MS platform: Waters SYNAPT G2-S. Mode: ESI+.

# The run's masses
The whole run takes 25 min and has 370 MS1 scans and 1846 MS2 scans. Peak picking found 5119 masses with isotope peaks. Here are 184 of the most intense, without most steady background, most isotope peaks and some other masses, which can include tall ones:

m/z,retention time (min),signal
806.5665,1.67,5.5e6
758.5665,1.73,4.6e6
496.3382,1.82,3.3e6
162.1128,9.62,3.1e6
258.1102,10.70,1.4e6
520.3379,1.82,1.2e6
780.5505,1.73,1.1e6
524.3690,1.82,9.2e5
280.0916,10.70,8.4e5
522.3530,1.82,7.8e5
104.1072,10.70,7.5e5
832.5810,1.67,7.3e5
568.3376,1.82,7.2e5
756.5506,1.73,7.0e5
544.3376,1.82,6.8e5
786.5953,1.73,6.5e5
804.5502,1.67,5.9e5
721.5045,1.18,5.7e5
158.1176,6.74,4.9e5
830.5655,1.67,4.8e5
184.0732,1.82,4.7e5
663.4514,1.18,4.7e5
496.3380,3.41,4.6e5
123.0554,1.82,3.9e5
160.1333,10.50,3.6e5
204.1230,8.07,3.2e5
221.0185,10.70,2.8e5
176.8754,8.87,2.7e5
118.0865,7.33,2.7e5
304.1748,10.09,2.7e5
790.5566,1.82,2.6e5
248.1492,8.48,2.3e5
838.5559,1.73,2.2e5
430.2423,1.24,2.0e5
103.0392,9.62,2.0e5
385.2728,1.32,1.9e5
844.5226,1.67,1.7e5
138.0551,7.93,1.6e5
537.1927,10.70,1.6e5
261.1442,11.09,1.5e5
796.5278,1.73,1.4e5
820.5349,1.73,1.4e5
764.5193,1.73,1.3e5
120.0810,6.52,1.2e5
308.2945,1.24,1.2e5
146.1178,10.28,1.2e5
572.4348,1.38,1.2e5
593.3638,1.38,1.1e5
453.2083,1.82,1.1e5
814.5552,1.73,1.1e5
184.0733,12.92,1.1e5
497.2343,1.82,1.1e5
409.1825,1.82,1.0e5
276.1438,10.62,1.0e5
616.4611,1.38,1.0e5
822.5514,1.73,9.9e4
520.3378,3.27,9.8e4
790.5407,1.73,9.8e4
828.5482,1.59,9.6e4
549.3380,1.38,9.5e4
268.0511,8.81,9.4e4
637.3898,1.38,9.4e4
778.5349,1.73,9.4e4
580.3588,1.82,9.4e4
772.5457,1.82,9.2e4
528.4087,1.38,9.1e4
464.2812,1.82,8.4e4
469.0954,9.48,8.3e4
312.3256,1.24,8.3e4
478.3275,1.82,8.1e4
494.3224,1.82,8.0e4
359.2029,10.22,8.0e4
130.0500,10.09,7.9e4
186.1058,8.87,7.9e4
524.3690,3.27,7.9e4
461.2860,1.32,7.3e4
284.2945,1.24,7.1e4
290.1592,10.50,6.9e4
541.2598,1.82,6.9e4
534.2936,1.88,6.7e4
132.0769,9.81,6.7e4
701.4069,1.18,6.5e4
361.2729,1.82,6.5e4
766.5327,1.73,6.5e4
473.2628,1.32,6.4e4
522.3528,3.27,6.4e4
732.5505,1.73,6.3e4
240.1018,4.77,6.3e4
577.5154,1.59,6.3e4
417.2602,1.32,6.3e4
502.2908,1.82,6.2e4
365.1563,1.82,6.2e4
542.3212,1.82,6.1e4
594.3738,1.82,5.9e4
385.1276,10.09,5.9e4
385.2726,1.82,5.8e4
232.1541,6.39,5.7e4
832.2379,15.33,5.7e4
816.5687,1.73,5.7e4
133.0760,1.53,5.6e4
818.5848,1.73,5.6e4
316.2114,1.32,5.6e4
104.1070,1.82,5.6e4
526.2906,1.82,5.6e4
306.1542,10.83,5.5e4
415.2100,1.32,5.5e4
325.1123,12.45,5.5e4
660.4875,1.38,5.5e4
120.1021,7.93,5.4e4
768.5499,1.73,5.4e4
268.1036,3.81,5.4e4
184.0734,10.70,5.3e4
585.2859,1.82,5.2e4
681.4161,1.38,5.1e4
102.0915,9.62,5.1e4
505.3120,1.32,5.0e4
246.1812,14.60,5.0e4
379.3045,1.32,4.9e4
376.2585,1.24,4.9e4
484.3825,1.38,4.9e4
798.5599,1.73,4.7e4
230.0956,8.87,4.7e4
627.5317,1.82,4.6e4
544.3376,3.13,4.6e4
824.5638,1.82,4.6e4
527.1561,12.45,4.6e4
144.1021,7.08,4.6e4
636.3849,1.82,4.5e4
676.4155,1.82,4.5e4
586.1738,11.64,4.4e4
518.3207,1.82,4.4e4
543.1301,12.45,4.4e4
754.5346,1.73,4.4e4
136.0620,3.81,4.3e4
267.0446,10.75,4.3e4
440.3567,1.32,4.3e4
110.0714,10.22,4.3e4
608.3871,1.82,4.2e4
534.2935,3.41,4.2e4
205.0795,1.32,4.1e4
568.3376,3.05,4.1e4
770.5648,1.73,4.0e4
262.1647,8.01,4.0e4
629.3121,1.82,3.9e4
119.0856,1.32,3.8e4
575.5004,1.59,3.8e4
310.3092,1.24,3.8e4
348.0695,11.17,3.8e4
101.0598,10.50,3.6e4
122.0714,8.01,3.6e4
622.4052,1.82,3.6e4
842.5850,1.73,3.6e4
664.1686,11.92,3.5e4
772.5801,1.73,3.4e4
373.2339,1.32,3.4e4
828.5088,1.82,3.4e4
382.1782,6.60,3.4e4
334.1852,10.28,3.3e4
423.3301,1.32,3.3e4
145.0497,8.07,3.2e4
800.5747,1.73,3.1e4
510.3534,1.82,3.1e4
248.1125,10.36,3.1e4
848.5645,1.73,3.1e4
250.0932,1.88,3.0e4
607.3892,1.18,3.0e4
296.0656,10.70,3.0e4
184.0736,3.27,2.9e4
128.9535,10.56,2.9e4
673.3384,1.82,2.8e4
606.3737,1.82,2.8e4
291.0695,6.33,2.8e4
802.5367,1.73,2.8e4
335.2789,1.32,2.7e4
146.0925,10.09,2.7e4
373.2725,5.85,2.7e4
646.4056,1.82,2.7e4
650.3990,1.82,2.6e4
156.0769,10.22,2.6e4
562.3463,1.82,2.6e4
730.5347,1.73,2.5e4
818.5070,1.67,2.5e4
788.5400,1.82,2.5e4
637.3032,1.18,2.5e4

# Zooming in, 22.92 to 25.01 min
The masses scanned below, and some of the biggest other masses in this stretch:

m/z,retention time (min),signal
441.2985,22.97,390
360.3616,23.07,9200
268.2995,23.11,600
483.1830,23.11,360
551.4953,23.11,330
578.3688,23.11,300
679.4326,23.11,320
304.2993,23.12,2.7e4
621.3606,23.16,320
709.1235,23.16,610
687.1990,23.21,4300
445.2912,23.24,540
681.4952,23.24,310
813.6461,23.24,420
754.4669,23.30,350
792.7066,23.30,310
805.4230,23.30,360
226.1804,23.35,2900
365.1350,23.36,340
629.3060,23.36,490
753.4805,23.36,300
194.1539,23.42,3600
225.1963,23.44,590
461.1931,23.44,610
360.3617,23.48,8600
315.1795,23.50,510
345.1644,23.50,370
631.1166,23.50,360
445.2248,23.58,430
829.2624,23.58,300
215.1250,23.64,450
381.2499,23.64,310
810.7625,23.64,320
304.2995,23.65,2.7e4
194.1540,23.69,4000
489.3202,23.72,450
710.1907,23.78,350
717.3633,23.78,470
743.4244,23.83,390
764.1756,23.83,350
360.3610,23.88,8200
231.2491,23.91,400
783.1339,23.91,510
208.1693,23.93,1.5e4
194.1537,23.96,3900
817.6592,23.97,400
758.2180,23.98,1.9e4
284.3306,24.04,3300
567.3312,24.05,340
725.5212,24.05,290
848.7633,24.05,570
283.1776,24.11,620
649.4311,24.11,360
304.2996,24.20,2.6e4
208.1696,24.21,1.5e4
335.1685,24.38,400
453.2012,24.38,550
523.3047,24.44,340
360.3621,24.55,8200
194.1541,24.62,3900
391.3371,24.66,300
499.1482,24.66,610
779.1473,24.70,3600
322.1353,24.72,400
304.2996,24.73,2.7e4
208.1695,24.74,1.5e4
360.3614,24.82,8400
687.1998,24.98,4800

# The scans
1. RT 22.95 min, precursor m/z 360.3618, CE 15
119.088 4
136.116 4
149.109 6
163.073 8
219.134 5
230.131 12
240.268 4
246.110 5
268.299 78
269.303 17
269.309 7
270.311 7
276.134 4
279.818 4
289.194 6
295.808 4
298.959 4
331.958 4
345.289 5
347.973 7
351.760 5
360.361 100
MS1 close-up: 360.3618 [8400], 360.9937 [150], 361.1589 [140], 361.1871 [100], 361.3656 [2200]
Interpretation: [M]+ of C25H46N; a weak lead is Cetalkonium, CCCCCCCCCCCCCCCC[N+](C)(C)Cc1ccccc1 or something close to it. Confidence 0.61. Class: Benzene and substituted derivatives.
Annotated peaks: m/z 360.361 precursor; m/z 268.299 C18H38N+; m/z 240.268 C16H34N+

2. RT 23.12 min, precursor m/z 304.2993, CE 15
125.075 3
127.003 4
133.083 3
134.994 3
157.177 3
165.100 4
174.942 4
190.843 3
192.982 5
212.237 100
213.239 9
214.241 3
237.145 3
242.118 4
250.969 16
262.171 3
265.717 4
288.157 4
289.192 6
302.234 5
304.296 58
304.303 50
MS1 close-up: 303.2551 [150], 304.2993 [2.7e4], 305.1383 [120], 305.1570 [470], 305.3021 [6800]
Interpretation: [M]+ of C21H38N; a weak lead is Benzododecinium, CCCCCCCCCCCC[N+](C)(C)Cc1ccccc1 or something close to it. Confidence 0.57. Class: Benzene and substituted derivatives.
Annotated peaks: m/z 304.303 precursor; m/z 212.237 C14H30N+

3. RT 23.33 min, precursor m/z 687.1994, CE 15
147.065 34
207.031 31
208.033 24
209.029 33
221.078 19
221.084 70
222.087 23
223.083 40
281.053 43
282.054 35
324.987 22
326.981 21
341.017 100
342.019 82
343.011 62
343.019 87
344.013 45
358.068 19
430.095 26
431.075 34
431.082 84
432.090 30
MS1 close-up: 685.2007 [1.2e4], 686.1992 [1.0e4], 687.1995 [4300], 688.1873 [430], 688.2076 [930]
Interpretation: Reads as siloxane background ion. This scan alone may not settle the call. Confidence 0.93.

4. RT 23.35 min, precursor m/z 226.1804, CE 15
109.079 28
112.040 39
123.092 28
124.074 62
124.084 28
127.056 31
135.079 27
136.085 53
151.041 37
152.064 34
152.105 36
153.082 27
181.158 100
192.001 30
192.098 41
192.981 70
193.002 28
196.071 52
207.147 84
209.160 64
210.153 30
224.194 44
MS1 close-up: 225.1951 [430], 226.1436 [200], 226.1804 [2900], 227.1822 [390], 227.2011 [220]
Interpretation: Tentative composition C13H24NO2+. Much of the strong signal is not assigned to this ion.

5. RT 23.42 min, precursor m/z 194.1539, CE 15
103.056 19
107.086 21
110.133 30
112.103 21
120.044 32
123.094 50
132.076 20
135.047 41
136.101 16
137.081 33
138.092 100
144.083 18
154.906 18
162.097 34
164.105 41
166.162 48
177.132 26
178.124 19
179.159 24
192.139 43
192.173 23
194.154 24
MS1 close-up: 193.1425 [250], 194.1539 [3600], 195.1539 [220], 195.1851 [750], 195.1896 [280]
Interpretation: Tentative composition C12H20NO+. Much of the strong signal is not assigned to this ion.

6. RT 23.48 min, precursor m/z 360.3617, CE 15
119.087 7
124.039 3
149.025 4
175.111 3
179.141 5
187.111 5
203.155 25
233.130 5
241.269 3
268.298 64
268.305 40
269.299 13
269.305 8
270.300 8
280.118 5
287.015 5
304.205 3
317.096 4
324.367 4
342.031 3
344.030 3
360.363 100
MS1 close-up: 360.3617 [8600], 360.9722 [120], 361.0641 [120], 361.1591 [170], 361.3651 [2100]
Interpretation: Tentative composition C25H46N+.

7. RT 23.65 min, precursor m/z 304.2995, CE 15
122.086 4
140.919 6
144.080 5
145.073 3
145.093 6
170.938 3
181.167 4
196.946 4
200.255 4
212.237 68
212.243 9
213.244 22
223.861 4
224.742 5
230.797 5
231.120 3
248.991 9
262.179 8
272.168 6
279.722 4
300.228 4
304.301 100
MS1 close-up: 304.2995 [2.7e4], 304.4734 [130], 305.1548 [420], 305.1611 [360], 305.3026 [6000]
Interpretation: [M]+ of C21H38N; a weak lead is Benzododecinium, CCCCCCCCCCCC[N+](C)(C)Cc1ccccc1 or something close to it. Confidence 0.57. Class: Benzene and substituted derivatives.
Annotated peaks: m/z 304.301 precursor; m/z 212.237 C14H30N+

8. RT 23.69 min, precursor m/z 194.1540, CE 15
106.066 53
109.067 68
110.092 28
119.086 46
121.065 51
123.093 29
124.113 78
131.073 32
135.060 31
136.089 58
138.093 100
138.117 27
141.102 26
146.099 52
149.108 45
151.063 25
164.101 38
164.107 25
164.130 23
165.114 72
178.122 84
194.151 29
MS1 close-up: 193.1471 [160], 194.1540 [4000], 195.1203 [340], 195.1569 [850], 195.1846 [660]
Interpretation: Tentative composition C12H20NO+.

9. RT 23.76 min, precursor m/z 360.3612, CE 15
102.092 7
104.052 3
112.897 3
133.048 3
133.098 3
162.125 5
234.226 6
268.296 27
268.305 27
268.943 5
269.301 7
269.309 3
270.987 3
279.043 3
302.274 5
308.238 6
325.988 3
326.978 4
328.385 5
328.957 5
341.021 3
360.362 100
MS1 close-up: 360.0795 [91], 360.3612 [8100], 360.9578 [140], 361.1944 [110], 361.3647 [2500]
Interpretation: Tentative composition C25H46N+.

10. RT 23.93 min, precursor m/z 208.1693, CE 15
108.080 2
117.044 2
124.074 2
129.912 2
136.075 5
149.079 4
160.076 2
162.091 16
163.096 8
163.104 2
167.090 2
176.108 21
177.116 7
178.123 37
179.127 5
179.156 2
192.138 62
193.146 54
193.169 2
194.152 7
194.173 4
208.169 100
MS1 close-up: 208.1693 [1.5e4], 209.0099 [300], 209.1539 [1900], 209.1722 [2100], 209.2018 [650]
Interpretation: Tentative composition C13H22NO+. Confidence 0.57.
Annotated peaks: m/z 208.169 precursor; m/z 193.146 C12H19NO+•; m/z 192.138 C12H18NO+; m/z 178.123 C11H16NO+; m/z 136.075 C8H10NO+
Candidates for C13H21NO [M+H]+, with the chance of each: CC(C)(C)c1ccc(O)c(C(C)(C)C)n1 (in silico) 0.13; none of these 0.87

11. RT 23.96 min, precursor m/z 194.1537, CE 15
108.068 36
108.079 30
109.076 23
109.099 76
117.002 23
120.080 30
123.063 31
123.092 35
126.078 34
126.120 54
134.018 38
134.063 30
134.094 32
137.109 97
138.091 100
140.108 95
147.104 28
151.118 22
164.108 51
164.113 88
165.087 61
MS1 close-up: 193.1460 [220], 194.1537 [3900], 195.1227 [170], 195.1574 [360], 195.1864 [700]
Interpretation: Losses from the precursor: C4H8 to 138.091. Small ions: 140.108 C8H14NO+, 137.109 C8H13N2+, 123.092 C7H11N2+.

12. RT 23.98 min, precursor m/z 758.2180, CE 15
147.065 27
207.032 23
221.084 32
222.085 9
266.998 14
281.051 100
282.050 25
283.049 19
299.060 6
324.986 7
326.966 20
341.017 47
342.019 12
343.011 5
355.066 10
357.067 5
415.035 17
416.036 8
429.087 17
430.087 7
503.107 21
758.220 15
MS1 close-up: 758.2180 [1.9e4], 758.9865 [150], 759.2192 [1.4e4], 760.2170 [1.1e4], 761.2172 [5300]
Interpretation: Reads as siloxane background ion. Confidence 0.95.

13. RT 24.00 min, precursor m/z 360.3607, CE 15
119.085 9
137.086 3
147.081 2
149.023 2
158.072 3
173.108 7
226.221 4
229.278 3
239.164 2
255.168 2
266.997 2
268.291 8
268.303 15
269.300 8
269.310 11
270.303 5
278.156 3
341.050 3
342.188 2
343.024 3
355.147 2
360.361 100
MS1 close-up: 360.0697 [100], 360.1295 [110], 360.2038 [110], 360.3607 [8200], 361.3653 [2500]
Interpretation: Tentative composition C25H46N+.

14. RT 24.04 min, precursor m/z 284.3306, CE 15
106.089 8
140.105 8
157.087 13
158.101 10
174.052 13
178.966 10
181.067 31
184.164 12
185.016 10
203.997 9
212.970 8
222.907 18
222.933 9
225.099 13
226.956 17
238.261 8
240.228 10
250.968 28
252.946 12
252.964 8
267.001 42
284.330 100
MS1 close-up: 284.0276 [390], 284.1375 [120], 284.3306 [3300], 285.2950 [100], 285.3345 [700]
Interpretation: No annotation.

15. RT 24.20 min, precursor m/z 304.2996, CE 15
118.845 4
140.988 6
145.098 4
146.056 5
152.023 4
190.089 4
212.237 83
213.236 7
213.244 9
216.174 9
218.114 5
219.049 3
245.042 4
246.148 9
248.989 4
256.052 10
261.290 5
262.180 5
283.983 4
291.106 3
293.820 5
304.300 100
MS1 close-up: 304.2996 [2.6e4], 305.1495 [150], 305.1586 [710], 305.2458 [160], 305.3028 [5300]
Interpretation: [M]+ of C21H38N; a weak lead is Benzododecinium, CCCCCCCCCCCC[N+](C)(C)Cc1ccccc1 or something close to it. Confidence 0.55.
Annotated peaks: m/z 304.300 precursor; m/z 212.237 C14H30N+
Candidates for C21H38N [M]+, with the chance of each: Benzododecinium, CCCCCCCCCCCC[N+](C)(C)Cc1ccccc1 0.34; none of these 0.66

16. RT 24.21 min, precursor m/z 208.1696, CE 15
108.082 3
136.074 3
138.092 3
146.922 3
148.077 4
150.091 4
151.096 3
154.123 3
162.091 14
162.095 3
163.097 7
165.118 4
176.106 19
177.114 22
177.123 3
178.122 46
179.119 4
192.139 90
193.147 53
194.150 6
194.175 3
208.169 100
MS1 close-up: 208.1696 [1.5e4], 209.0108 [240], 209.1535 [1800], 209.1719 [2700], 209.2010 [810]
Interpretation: Tentative composition C13H22NO+. Confidence 0.57.
Annotated peaks: m/z 208.169 precursor; m/z 193.147 C12H19NO+•; m/z 192.139 C12H18NO+; m/z 178.122 C11H16NO+
Candidates for C13H21NO [M+H]+, with the chance of each: CC(C)(C)c1ccc(O)c(C(C)(C)C)n1 (in silico) 0.13; none of these 0.87

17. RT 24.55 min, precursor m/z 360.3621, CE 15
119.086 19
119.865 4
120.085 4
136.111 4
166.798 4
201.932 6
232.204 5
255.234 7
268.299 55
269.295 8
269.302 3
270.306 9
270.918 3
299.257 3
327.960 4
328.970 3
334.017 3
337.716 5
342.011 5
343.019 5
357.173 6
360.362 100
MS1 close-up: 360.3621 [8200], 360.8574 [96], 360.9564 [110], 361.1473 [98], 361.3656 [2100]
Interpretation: [M]+ of C25H46N; a weak lead is Cetalkonium, CCCCCCCCCCCCCCCC[N+](C)(C)Cc1ccccc1 or something close to it. Confidence 0.61.
Annotated peaks: m/z 360.362 precursor; m/z 268.299 C18H38N+; m/z 119.086 C9H11+

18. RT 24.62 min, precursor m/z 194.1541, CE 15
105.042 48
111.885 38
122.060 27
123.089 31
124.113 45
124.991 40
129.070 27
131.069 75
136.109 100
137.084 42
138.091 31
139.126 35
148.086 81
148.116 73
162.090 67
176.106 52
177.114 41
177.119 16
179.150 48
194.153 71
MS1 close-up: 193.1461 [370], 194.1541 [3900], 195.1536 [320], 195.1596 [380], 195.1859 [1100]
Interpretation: Tentative composition C12H20NO+. This scan alone may not settle the call. Much of the strong signal is not assigned to this ion.

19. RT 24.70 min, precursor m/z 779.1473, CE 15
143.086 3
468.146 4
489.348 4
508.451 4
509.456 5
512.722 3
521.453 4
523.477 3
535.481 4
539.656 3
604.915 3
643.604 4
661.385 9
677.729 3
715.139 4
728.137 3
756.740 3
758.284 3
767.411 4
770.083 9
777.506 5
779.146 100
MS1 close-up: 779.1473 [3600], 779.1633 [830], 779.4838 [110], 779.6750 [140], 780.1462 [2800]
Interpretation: Losses from the precursor: CH2O2 + H2O to 715.139. Small ions: 143.086 C11H11+.

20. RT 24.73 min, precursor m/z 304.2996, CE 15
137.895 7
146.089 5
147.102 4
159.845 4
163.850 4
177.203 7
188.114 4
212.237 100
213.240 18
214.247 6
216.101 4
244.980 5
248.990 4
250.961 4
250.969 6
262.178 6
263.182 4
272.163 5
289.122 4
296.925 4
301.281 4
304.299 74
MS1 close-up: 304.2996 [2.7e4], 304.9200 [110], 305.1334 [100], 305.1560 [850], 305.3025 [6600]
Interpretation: [M]+ of C21H38N; a weak lead is Benzododecinium, CCCCCCCCCCCC[N+](C)(C)Cc1ccccc1 or something close to it. Confidence 0.55. Class: Benzene and substituted derivatives.
Annotated peaks: m/z 304.299 precursor; m/z 212.237 C14H30N+
Candidates for C21H38N [M]+, with the chance of each: Benzododecinium, CCCCCCCCCCCC[N+](C)(C)Cc1ccccc1 0.34; none of these 0.66

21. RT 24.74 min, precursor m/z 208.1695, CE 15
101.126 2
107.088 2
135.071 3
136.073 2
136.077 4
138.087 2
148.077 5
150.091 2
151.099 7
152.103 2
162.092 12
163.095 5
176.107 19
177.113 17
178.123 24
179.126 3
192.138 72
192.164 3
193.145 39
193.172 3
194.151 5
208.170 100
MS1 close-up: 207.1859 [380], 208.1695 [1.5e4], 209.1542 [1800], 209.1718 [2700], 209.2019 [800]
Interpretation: Tentative formulas, best first: C13H22NO+ 0.68. If right, neutral C13H21NO, [M+H]+. Assuming C13H22NO+: fragment formulas: 192.138 C12H18NO+, 178.123 C11H16NO+.

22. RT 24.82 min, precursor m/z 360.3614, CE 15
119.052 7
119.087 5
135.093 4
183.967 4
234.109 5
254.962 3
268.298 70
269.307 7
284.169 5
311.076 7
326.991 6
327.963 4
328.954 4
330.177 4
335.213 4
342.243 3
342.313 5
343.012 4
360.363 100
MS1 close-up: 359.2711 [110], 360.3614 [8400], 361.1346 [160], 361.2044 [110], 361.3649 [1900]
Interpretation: Composition C25H46N+; not identified further.

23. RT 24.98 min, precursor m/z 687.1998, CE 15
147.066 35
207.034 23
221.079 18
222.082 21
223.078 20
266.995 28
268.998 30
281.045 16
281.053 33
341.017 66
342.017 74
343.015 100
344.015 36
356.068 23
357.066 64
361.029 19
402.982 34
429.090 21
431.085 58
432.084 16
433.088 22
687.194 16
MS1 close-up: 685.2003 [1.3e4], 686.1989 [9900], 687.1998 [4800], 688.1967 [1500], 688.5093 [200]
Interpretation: Reads as siloxane background ion. This scan alone may not settle the call. Confidence 0.93.

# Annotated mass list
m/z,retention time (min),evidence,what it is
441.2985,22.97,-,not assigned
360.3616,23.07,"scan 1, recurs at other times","tentatively Cetalkonium or an isomer, C25H46N [M]+, usually a lab contaminant (perhaps background, or a peak's tail)"
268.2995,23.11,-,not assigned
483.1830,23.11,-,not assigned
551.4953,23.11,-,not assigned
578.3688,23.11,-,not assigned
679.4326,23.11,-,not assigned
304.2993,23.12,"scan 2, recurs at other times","tentatively Benzododecinium or an isomer, C21H38N [M]+, usually a lab contaminant (perhaps background, or a peak's tail)"
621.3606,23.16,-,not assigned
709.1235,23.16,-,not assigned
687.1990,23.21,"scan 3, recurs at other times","probably a siloxane background ion (perhaps background, or a peak's tail)"
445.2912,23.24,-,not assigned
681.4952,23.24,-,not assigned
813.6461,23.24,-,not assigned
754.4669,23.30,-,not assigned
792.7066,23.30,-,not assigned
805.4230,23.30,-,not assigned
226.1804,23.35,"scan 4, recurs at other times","tentatively C13H24NO2+ (the spectrum may be mixed) (perhaps background, or a peak's tail)"
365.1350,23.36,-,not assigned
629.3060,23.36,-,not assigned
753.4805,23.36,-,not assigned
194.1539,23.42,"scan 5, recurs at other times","tentatively C12H20NO+ (the spectrum may be mixed) (perhaps background, or a peak's tail)"
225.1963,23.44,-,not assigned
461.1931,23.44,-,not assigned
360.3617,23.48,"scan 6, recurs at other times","tentatively C25H46N+ (perhaps background, or a peak's tail)"
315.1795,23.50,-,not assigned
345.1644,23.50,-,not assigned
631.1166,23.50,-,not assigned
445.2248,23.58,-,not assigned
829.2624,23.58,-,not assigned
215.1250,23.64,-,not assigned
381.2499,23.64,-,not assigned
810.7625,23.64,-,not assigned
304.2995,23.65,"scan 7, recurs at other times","tentatively Benzododecinium or an isomer, C21H38N [M]+, usually a lab contaminant (perhaps background, or a peak's tail)"
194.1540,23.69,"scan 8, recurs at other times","tentatively C12H20NO+ (perhaps background, or a peak's tail)"
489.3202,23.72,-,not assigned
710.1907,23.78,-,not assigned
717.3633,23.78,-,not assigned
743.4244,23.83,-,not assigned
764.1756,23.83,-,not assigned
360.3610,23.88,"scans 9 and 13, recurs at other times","tentatively C25H46N+ (perhaps background, or a peak's tail)"
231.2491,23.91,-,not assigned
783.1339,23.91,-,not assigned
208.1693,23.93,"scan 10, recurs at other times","tentatively C13H22NO+ (perhaps background, or a peak's tail)"
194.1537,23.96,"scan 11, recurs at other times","not assigned (perhaps background, or a peak's tail)"
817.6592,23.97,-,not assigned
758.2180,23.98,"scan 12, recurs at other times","probably a siloxane background ion (perhaps background, or a peak's tail)"
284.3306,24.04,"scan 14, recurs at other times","not assigned (perhaps background, or a peak's tail)"
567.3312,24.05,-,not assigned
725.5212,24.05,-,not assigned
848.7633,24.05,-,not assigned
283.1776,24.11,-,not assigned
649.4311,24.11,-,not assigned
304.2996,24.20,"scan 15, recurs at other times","tentatively Benzododecinium or an isomer, C21H38N [M]+, usually a lab contaminant (perhaps background, or a peak's tail)"
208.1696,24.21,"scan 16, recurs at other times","tentatively C13H22NO+ (perhaps background, or a peak's tail)"
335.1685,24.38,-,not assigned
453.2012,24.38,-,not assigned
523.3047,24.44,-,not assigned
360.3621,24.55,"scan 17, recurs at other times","tentatively Cetalkonium or an isomer, C25H46N [M]+, usually a lab contaminant (perhaps background, or a peak's tail)"
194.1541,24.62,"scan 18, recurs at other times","tentatively C12H20NO+ (the spectrum may be mixed) (perhaps background, or a peak's tail)"
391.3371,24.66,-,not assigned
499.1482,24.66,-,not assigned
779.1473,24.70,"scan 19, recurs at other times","not assigned (perhaps background, or a peak's tail)"
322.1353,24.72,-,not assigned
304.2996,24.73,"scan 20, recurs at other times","tentatively Benzododecinium or an isomer, C21H38N [M]+, usually a lab contaminant (perhaps background, or a peak's tail)"
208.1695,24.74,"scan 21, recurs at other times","not assigned (perhaps background, or a peak's tail)"
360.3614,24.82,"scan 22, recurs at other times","probably C25H46N+ (perhaps background, or a peak's tail)"
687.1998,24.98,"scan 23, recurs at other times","probably a siloxane background ion (perhaps background, or a peak's tail)"